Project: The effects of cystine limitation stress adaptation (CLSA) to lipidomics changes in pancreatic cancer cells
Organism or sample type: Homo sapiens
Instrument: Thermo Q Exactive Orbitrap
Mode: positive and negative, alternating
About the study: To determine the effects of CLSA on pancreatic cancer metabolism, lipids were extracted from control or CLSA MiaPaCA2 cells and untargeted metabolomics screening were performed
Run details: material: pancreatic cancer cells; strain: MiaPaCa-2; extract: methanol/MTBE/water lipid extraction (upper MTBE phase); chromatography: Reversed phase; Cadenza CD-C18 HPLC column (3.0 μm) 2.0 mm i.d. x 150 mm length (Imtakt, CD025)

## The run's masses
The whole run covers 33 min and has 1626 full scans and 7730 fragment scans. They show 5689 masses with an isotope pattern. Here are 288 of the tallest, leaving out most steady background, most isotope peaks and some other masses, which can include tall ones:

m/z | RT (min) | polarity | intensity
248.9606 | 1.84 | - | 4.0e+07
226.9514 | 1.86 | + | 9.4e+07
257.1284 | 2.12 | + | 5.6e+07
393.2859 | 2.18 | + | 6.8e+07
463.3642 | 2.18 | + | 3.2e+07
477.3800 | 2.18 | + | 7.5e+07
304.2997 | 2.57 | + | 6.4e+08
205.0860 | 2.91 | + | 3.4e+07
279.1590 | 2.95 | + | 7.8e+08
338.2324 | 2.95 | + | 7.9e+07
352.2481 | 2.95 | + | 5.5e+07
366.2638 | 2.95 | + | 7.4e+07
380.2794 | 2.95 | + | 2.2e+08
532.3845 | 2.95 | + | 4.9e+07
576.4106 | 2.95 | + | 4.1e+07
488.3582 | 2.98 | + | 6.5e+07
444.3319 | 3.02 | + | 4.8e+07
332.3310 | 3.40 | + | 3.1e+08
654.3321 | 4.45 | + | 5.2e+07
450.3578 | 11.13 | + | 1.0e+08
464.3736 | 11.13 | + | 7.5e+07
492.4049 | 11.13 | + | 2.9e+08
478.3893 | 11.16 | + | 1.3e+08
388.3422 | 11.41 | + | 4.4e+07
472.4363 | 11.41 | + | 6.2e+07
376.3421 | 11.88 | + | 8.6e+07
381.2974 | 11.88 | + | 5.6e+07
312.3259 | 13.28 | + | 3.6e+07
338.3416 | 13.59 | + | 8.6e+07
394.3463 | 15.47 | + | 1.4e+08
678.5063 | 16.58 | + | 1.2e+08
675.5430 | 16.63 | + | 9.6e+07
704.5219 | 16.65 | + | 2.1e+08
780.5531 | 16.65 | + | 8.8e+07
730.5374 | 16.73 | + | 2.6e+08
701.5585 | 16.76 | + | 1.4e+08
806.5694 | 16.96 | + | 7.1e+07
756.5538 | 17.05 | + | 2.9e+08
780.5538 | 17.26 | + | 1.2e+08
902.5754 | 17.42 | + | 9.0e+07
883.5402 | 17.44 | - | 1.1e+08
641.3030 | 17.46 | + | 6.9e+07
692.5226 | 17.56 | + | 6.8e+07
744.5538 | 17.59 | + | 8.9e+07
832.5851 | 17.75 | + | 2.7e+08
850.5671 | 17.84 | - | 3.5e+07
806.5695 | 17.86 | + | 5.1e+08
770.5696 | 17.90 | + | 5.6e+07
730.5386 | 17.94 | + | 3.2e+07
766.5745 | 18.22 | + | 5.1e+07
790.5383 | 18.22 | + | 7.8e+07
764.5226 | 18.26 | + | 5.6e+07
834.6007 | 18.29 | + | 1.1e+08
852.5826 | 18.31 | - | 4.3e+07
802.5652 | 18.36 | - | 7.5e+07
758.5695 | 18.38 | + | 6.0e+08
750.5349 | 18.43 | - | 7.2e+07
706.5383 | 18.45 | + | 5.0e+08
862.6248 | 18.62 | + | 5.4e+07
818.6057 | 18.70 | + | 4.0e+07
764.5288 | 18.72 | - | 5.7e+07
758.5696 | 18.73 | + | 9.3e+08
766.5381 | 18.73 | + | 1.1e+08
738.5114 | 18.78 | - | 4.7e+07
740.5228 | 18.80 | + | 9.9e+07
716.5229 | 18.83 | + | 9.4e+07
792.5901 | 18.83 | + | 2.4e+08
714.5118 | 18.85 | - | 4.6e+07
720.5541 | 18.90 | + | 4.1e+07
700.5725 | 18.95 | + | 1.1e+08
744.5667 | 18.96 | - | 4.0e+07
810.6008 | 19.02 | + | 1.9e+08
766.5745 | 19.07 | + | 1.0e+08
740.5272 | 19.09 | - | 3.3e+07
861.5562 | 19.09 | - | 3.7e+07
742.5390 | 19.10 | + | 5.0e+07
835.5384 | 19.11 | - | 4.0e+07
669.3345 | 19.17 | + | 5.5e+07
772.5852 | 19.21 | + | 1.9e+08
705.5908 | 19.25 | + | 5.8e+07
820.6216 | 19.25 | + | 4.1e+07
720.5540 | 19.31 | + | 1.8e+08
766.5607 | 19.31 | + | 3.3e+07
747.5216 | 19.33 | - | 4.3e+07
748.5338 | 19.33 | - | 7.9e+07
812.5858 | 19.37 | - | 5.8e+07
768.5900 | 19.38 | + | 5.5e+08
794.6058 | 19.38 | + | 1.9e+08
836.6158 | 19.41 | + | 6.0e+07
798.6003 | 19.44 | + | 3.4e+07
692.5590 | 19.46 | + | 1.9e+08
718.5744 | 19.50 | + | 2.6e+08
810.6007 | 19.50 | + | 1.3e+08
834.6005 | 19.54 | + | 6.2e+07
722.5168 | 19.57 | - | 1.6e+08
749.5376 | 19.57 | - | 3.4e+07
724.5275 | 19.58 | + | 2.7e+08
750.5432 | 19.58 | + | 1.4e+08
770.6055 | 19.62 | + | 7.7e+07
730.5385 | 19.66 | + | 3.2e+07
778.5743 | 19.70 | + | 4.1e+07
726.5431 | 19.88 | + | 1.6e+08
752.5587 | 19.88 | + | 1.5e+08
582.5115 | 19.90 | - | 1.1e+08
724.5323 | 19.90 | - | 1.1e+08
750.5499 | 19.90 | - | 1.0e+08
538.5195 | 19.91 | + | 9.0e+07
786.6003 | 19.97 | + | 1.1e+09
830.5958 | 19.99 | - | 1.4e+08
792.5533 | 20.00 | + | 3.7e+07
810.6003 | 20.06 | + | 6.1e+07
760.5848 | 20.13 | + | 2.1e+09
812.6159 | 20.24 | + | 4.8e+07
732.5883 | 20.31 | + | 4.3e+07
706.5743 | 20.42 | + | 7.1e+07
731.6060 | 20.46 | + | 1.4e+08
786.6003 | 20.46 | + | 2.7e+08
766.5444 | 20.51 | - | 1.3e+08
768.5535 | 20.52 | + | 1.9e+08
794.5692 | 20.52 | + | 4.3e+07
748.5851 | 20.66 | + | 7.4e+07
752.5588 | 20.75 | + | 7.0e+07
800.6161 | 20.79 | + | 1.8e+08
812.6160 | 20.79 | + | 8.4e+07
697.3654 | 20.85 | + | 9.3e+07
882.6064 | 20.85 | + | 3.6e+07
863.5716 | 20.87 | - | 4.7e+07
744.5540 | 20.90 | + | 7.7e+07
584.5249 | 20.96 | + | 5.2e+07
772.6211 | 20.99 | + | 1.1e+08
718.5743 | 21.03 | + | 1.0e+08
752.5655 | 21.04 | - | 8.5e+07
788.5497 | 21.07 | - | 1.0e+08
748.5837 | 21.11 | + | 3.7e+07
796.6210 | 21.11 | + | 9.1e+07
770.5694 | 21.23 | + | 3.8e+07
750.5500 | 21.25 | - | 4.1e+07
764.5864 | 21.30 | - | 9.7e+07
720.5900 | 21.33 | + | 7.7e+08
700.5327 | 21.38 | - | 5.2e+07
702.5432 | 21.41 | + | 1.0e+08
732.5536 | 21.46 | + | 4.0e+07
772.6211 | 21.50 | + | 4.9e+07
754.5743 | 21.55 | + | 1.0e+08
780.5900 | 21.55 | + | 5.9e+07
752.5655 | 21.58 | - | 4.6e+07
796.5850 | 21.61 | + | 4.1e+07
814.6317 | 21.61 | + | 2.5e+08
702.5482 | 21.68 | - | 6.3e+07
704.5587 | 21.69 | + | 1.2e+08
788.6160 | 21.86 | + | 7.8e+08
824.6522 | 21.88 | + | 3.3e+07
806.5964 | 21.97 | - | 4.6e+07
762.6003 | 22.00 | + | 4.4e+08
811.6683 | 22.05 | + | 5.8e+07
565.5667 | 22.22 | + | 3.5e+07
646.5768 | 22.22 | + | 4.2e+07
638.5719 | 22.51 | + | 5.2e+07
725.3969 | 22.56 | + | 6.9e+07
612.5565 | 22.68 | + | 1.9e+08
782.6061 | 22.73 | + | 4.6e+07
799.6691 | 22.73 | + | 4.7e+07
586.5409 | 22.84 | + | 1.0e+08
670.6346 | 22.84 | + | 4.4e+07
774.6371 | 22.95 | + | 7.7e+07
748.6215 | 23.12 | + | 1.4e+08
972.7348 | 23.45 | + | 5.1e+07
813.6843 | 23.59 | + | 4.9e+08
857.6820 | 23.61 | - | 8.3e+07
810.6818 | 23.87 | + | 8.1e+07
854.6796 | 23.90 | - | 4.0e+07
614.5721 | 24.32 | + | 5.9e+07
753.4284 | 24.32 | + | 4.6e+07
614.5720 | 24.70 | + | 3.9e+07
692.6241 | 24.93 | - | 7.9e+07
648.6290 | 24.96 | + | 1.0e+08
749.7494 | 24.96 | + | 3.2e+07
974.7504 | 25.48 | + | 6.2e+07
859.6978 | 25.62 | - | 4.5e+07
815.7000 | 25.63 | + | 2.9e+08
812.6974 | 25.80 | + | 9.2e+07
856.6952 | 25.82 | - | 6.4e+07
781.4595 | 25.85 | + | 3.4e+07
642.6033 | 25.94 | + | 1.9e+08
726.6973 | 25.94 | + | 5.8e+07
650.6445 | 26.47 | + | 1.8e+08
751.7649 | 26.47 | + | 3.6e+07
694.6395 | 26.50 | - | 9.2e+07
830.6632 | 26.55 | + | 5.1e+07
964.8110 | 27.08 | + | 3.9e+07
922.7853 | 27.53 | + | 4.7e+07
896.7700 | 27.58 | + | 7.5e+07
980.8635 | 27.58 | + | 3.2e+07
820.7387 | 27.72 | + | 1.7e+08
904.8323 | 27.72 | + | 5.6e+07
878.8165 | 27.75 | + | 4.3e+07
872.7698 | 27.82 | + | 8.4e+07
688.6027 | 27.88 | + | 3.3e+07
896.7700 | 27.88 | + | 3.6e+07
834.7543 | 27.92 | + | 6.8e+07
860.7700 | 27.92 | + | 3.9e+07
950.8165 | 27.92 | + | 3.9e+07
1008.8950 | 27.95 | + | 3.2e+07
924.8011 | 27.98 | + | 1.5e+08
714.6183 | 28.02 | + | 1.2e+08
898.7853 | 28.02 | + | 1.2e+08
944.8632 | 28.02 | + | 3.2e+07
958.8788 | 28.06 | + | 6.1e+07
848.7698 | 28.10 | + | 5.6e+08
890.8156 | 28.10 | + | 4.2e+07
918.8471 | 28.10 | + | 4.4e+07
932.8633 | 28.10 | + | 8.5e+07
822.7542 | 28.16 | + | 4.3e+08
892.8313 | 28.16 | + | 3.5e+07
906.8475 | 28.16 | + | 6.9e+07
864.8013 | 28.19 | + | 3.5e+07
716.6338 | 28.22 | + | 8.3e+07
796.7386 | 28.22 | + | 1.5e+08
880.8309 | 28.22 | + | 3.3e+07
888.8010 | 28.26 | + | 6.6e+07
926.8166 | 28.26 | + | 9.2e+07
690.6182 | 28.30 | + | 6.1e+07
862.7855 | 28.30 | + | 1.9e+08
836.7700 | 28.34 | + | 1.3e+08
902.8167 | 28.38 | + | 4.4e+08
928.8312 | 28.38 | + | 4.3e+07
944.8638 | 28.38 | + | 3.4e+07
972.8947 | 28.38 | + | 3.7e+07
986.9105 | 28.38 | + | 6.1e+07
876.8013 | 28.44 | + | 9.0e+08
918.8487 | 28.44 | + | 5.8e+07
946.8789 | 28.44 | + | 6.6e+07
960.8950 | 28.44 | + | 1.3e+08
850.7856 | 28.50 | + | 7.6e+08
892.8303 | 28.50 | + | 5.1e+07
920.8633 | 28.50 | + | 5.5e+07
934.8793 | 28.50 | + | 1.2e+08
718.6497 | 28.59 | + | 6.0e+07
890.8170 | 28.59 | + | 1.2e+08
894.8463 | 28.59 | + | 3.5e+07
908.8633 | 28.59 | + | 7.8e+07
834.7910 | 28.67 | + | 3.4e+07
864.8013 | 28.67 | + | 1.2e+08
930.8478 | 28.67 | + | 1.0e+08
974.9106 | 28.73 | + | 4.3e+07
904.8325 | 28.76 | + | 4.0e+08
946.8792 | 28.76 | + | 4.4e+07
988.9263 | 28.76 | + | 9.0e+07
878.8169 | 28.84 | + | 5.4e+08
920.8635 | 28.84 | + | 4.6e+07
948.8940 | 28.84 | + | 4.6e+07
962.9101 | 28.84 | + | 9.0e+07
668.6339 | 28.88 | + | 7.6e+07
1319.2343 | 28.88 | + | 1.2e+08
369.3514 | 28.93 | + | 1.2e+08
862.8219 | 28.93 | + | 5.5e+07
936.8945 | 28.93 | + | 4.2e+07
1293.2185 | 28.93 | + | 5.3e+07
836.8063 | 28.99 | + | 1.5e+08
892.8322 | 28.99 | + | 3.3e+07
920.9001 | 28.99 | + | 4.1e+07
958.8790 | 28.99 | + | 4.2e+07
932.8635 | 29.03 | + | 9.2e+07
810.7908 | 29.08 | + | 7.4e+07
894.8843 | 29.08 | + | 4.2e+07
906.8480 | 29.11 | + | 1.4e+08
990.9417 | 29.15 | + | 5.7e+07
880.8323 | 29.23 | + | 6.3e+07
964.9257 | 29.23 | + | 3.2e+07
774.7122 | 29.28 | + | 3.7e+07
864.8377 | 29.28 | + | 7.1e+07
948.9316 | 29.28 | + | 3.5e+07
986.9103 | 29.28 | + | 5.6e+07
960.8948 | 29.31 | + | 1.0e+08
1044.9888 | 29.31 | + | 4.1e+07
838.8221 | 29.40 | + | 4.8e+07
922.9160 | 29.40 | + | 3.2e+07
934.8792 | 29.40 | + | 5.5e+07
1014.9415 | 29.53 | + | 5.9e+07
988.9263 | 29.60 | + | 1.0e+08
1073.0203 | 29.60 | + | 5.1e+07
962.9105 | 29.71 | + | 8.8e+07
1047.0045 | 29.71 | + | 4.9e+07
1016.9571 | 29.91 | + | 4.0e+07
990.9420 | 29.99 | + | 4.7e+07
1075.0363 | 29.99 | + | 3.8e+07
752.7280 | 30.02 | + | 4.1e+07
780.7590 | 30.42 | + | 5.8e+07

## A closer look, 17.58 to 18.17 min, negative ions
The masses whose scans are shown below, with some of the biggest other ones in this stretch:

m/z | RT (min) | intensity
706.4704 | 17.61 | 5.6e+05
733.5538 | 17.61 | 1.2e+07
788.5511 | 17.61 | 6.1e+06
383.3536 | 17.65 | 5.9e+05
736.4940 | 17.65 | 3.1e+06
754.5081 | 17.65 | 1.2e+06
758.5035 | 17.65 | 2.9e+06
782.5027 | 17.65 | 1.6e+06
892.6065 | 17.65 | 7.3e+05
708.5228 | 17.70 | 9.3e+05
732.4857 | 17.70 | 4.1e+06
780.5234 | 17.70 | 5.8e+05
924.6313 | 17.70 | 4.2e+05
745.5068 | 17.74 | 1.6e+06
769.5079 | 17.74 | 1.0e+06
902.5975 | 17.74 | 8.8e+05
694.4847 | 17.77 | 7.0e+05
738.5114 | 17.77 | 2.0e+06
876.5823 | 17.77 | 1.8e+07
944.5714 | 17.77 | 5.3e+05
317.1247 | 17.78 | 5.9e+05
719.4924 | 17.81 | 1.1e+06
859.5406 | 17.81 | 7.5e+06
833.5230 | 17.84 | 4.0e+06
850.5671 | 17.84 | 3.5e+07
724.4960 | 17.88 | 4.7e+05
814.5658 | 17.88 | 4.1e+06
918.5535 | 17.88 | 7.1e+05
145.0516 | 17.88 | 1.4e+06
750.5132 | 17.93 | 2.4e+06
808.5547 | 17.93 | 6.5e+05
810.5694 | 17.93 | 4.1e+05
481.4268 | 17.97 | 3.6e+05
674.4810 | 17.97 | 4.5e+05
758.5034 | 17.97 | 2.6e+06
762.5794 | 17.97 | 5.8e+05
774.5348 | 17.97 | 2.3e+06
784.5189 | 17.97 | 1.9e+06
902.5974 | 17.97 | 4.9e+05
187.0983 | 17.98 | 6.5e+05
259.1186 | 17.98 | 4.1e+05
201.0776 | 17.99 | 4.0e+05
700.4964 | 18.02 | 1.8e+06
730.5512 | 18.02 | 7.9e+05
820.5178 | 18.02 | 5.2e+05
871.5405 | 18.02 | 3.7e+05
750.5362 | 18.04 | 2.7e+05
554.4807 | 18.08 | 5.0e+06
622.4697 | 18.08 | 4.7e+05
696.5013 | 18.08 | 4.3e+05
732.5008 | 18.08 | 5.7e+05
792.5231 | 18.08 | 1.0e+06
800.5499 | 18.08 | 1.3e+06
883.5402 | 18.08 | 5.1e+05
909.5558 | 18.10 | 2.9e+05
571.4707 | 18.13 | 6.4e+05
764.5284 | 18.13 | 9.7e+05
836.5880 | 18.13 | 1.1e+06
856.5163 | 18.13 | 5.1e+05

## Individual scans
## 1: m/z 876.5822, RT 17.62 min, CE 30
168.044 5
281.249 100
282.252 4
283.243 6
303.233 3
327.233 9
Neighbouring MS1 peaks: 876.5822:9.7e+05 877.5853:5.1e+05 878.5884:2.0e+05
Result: Ion C49H83NO10P-, likely [M+HCOO]- of C48H82NO8P; structure open. Class: Glycerophospholipids.
Peak assignments:
- 327.233 C22H31O2-
- 283.243 C21H31-
- 281.249 C18H33O2-
- 168.044 C4H11NO4P-

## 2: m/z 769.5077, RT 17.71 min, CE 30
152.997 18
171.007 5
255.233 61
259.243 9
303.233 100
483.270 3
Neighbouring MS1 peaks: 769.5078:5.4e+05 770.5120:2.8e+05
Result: Ion C42H74O10P-, likely [M-H]- of C42H75O10P; structure open. Class: Glycerophospholipids.
Peak assignments:
- 303.233 C20H31O2-
- 259.243 C19H31-
- 255.233 C16H31O2-
- 171.007 C3H8O6P-
- 152.997 C3H6O5P-

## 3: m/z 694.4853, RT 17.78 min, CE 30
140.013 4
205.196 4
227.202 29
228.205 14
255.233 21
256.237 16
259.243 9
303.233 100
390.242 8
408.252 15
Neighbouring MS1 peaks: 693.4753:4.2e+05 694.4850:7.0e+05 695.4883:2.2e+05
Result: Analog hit: PE 36:4 | [M-H]- | delta -44.0262 | -C2H4O. Likely C39H70NO7P, observed as [M-H]-. The formula is firmer than the structure.
Peak assignments:
- 408.252 C19H39NO6P-
- 390.242 C19H37NO5P-
- 303.233 C20H31O2-
- 259.243 C19H31-
- 255.233 C16H31O2-
- 205.196 C15H25-
- 140.013 C2H7NO4P-

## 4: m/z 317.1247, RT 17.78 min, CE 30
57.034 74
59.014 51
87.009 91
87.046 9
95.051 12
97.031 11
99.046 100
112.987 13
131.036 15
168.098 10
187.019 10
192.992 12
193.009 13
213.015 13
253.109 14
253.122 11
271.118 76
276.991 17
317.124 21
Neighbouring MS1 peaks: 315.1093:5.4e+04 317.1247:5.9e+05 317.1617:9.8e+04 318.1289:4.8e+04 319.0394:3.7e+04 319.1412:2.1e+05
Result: Ion formula C14H21O8-; adduct and structure open.
Peak assignments:
- 317.124 precursor
- 271.118 C13H19O6-
- 253.109 C13H17O5-
- 131.036 C5H7O4-
- 97.031 C5H5O2-
- 95.051 C6H7O-
- 87.046 C4H7O2-
- 87.009 C3H3O3-
- 59.014 C2H3O2-
- 57.034 C3H5O-

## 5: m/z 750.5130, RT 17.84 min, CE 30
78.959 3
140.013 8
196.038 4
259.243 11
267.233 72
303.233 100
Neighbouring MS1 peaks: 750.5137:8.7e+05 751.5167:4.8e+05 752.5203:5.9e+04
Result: Ion C42H73NO8P-, likely [M-H]- of C42H74NO8P; structure open. Class: Glycerophospholipids.
Peak assignments:
- 303.233 C20H31O2-
- 267.233 C17H31O2-
- 259.243 C19H31-
- 140.013 C2H7NO4P-

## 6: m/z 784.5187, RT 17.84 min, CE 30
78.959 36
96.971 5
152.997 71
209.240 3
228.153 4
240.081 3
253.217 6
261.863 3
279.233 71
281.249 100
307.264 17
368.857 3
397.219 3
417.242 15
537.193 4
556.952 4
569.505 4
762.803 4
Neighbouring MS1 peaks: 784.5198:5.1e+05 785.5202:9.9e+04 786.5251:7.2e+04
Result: Ion formula C42H75NO10P-; adduct and structure open. Class: Glycerophospholipids.
Peak assignments:
- 417.242 C21H38O6P-
- 307.264 C20H35O2-
- 281.249 C18H33O2-
- 279.233 C18H31O2-
- 253.217 C16H29O2-
- 152.997 C3H6O5P-
- 78.959 O3P-

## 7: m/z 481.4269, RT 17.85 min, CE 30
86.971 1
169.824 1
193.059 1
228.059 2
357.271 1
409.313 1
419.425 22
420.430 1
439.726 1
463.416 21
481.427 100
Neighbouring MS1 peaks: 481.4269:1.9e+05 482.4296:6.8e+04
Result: Ion C30H57O4-, likely [M-H]- of C30H58O4; structure open. Class: Fatty Acyls.
Peak assignments:
- 481.427 precursor
- 463.416 C30H55O3-
- 419.425 C29H55O-

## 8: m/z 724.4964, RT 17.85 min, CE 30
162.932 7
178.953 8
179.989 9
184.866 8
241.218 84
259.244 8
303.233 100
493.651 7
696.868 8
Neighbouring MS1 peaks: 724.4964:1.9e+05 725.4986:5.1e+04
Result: Ion C40H71NO8P-, likely [M-H]- of C40H72NO8P; structure open. Class: Glycerophospholipids.
Peak assignments:
- 303.233 C20H31O2-
- 259.244 C19H31-
- 241.218 C15H29O2-

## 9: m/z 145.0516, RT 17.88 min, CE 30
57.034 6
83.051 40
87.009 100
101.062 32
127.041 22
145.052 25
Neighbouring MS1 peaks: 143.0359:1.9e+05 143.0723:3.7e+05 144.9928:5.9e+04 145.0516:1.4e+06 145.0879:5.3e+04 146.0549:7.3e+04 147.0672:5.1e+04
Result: Ion formula probably C6H9O4-.
Peak assignments:
- 145.052 precursor
- 127.041 C6H7O3-
- 101.062 C5H9O2-
- 87.009 C3H3O3-
- 83.051 C5H7O-
- 57.034 C3H5O-

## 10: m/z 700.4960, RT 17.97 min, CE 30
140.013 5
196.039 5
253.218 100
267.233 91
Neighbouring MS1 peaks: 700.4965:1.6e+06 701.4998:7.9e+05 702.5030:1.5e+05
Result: Level 3: PE 16:1_17:1 | C38H72NO8P | [M-H]-.
Peak assignments:
- 267.233 C17H31O2-
- 253.218 C16H29O2-
- 196.039 C5H11NO5P-
- 140.013 C2H7NO4P-

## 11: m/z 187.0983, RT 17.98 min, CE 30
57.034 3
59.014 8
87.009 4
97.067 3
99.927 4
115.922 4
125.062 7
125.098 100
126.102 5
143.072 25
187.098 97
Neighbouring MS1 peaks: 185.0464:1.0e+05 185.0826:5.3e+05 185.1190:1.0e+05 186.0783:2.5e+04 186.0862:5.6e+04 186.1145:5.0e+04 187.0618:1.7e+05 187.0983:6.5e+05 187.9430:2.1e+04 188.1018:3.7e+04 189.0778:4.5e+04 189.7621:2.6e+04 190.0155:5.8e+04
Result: Ion formula probably C9H15O4-. This spectrum alone may not be enough to confirm it.
Peak assignments:
- 187.098 precursor
- 143.072 C7H11O3-
- 125.098 C8H13O-
- 125.062 C7H9O2-
- 87.009 C3H3O3-
- 59.014 C2H3O2-

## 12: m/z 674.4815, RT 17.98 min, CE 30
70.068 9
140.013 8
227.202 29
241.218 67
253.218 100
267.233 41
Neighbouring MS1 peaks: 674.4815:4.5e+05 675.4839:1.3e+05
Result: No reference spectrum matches. Tentative formulas, best first: C43H64NO5- 0.09.

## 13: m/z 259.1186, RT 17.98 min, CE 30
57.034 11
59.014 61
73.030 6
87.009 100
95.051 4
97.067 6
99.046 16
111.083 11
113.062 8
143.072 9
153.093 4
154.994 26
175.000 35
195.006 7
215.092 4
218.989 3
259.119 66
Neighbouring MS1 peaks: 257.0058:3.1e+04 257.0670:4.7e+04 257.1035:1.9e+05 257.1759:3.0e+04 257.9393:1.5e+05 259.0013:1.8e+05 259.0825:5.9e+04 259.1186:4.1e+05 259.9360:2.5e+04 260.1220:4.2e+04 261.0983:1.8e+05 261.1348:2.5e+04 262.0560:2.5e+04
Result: Ion formula probably C12H19O6-.
Peak assignments:
- 259.119 precursor
- 153.093 C9H13O2-
- 143.072 C7H11O3-
- 111.083 C7H11O-
- 99.046 C5H7O2-
- 97.067 C6H9O-
- 87.009 C3H3O3-
- 73.030 C3H5O2-
- 59.014 C2H3O2-
- 57.034 C3H5O-

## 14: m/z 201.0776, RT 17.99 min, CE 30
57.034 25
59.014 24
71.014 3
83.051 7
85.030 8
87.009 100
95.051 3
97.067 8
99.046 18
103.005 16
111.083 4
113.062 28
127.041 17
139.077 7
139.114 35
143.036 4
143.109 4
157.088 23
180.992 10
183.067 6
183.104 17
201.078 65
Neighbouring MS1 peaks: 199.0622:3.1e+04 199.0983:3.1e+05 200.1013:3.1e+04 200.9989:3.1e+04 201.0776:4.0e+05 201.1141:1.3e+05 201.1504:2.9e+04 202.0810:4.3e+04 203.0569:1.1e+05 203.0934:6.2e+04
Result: Ion formula probably C9H13O5-.
Peak assignments:
- 201.078 precursor
- 183.067 C9H11O4-
- 157.088 C8H13O3-
- 139.077 C8H11O2-
- 127.041 C6H7O3-
- 103.005 C3H3O4-
- 97.067 C6H9O-
- 87.009 C3H3O3-
- 85.030 C4H5O2-
- 83.051 C5H7O-
- 59.014 C2H3O2-
- 57.034 C3H5O-

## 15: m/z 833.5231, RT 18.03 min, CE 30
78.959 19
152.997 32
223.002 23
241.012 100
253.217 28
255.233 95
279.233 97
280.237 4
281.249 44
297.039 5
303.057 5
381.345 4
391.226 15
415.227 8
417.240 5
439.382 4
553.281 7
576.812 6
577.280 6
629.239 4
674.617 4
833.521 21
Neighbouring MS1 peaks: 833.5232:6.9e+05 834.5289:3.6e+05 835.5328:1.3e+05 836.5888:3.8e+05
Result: phosphatidylinositol; PI 16:0_18:2; C43H79O13P; [M-H]-.
Peak assignments:
- 833.521 precursor
- 577.280 C27H46O11P-
- 553.281 C25H46O11P-
- 417.240 C21H38O6P-
- 391.226 C19H36O6P-
- 297.039 C9H14O9P-
- 281.249 C18H33O2-
- 279.233 C18H31O2-
- 255.233 C16H31O2-
- 253.217 C16H29O2-
- 241.012 C6H10O8P-
- 223.002 C6H8O7P-
- 152.997 C3H6O5P-
- 78.959 O3P-

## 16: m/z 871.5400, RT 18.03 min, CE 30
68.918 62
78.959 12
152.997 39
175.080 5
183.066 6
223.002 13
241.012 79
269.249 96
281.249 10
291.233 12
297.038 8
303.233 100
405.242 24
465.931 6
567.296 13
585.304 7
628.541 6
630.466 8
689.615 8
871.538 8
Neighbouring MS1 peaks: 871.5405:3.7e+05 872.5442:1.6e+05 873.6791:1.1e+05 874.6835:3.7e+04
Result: Ion C46H80O13P-, likely [M-H]- of C46H81O13P; structure open. Class: Glycerophospholipids.
Peak assignments:
- 871.538 precursor
- 585.304 C26H50O12P-
- 567.296 C26H48O11P-
- 303.233 C20H31O2-
- 297.038 C9H14O9P-
- 291.233 C19H31O2-
- 281.249 C18H33O2-
- 269.249 C17H33O2-
- 241.012 C6H10O8P-
- 223.002 C6H8O7P-
- 183.066 C9H11O4-
- 152.997 C3H6O5P-
- 78.959 O3P-

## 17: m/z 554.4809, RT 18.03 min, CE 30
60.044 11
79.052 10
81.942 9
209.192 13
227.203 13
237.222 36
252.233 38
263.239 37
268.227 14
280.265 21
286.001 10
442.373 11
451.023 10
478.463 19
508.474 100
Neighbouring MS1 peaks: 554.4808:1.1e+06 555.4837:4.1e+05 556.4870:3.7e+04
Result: Ion formula C33H64NO5-; adduct and structure open. Class: Sphingolipids.
Peak assignments:
- 508.474 C32H62NO3-
- 478.463 C31H60NO2-
- 280.265 C18H34NO-
- 263.239 C18H31O-
- 252.233 C16H30NO-
- 237.222 C16H29O-
- 209.192 C14H25O-

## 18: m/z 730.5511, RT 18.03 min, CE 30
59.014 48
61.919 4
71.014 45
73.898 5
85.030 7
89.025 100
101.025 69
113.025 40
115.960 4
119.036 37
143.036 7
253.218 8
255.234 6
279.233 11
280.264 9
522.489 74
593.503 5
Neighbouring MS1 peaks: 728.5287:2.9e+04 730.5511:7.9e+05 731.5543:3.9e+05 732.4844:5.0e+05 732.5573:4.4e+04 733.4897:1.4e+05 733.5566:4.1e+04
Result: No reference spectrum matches. No confident formula. By mass alone: 89.025 C3H5O3-, 85.030 C4H5O2-, 71.014 C3H3O2-, 59.014 C2H3O2-.

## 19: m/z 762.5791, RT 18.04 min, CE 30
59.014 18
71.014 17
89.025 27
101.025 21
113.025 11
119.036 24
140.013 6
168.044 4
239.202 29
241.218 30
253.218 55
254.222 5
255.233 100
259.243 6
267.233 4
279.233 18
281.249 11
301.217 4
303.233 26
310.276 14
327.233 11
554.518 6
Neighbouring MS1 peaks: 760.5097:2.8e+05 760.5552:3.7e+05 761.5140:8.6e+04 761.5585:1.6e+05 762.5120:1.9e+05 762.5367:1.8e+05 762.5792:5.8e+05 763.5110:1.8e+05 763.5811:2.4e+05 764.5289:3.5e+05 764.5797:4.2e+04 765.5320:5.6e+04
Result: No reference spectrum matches. No confident formula. By mass alone: 89.025 C3H5O3-, 71.014 C3H3O2-, 59.014 C2H3O2-.

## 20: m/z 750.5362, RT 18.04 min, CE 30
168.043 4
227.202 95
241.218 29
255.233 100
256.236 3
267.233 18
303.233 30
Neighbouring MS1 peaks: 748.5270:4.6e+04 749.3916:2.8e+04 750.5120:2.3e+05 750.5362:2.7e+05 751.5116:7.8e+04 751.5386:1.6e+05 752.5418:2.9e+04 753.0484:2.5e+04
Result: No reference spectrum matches. Tentative formulas, best first: C39H76NO12- 0.86. Assuming C39H76NO12-: fragment formulas: 303.233 C20H31O2-, 267.233 C17H31O2-, 255.233 C16H31O2-, 241.218 C15H29O2-, 227.202 C14H27O2-.

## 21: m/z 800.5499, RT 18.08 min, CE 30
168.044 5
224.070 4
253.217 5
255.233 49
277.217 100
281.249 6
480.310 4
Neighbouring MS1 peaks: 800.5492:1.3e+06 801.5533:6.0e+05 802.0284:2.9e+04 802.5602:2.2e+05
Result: Ion C43H79NO10P-, likely [M+HCOO]- of C42H78NO8P; structure open. Class: Glycerophospholipids.
Peak assignments:
- 480.310 C23H47NO7P-
- 281.249 C18H33O2-
- 277.217 C18H29O2-
- 255.233 C16H31O2-
- 253.217 C16H29O2-
- 224.070 C7H15NO5P-
- 168.044 C4H11NO4P-

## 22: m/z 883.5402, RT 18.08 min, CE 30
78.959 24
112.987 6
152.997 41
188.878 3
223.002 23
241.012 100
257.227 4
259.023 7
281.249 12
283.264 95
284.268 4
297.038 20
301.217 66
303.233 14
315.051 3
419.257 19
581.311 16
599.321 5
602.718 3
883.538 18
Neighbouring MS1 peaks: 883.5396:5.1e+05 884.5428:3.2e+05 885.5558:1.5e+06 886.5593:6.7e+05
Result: Lipid PI 38:5 (C47H81O13P, [M-H]-); chains and positions are not fixed.
Peak assignments:
- 883.538 precursor
- 599.321 C27H52O12P-
- 581.311 C27H50O11P-
- 419.257 C21H40O6P-
- 303.233 C20H31O2-
- 301.217 C20H29O2-
- 297.038 C9H14O9P-
- 283.264 C18H35O2-
- 281.249 C18H33O2-
- 259.023 C6H12O9P-
- 257.227 C19H29-
- 241.012 C6H10O8P-
- 223.002 C6H8O7P-
- 152.997 C3H6O5P-
- 78.959 O3P-

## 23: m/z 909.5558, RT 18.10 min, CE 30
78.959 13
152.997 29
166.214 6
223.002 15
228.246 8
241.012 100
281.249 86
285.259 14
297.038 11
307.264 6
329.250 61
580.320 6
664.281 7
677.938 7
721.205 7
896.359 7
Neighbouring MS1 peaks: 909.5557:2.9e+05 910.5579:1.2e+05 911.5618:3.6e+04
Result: Ion C49H82O13P-, likely [M-H]- of C49H83O13P; structure open. Class: Glycerophospholipids.
Peak assignments:
- 329.250 C22H33O2-
- 307.264 C20H35O2-
- 297.038 C9H14O9P-
- 285.259 C21H33-
- 281.249 C18H33O2-
- 241.012 C6H10O8P-
- 223.002 C6H8O7P-
- 152.997 C3H6O5P-
- 78.959 O3P-

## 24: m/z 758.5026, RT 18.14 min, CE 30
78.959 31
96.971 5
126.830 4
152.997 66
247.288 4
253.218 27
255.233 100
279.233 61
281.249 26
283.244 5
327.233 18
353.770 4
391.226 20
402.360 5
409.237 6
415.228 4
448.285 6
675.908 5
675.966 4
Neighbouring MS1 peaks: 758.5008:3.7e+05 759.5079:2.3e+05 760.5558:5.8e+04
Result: Ion formula C40H73NO10P-; adduct and structure open. Class: Glycerophospholipids.
Peak assignments:
- 448.285 C22H43NO6P-
- 402.360 C23H48NO4-
- 391.226 C19H36O6P-
- 327.233 C22H31O2-
- 283.244 C21H31-
- 281.249 C18H33O2-
- 279.233 C18H31O2-
- 255.233 C16H31O2-
- 253.218 C16H29O2-
- 152.997 C3H6O5P-
- 78.959 O3P-

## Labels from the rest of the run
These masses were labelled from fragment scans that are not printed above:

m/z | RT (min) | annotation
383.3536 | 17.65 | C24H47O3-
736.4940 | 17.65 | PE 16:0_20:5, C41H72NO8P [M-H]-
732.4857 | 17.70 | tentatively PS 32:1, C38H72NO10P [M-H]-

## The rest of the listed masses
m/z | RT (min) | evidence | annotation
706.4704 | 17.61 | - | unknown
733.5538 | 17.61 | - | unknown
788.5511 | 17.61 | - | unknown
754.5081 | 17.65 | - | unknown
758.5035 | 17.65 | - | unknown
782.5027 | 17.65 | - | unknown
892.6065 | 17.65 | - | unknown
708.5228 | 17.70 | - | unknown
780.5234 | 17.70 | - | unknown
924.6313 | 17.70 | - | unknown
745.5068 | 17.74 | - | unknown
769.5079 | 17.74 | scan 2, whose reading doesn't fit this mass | unknown
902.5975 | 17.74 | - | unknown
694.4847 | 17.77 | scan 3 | probably C39H70NO7P [M-H]-
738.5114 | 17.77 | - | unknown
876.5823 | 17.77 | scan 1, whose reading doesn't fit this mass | unknown
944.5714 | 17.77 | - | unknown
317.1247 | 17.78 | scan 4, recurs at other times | C14H21O8- (perhaps background, or a peak's tail)
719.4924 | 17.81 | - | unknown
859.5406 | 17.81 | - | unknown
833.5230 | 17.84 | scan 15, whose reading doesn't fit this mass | unknown
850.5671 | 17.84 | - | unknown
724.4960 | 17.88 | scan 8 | probably C40H72NO8P [M-H]-
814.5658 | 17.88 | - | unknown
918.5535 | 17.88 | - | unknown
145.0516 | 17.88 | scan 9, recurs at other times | tentatively C6H9O4- (perhaps background, or a peak's tail)
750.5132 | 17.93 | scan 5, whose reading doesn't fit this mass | unknown
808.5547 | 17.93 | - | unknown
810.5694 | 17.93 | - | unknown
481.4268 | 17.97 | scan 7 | probably C30H58O4 [M-H]-
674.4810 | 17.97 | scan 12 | unknown
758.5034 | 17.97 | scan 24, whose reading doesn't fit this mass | unknown
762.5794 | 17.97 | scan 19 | unknown
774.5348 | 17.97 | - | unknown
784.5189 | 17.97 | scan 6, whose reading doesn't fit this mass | unknown
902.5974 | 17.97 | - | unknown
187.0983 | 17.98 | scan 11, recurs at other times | tentatively C9H15O4- (perhaps background, or a peak's tail)
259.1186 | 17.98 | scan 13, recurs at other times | tentatively C12H19O6- (perhaps background, or a peak's tail)
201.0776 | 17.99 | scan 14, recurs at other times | tentatively C9H13O5- (perhaps background, or a peak's tail)
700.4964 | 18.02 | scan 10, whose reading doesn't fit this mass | unknown
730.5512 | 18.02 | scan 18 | unknown
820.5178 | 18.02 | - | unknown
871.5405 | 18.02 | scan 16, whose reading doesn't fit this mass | unknown
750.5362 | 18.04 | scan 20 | unknown
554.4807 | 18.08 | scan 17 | C33H64NO5-
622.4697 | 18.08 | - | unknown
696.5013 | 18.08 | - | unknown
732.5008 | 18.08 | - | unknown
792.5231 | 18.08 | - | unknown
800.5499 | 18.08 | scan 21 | probably C42H78NO8P [M+HCOO]-
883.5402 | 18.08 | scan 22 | PI 38:5, C47H81O13P [M-H]-
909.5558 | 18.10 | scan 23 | probably C49H83O13P [M-H]-
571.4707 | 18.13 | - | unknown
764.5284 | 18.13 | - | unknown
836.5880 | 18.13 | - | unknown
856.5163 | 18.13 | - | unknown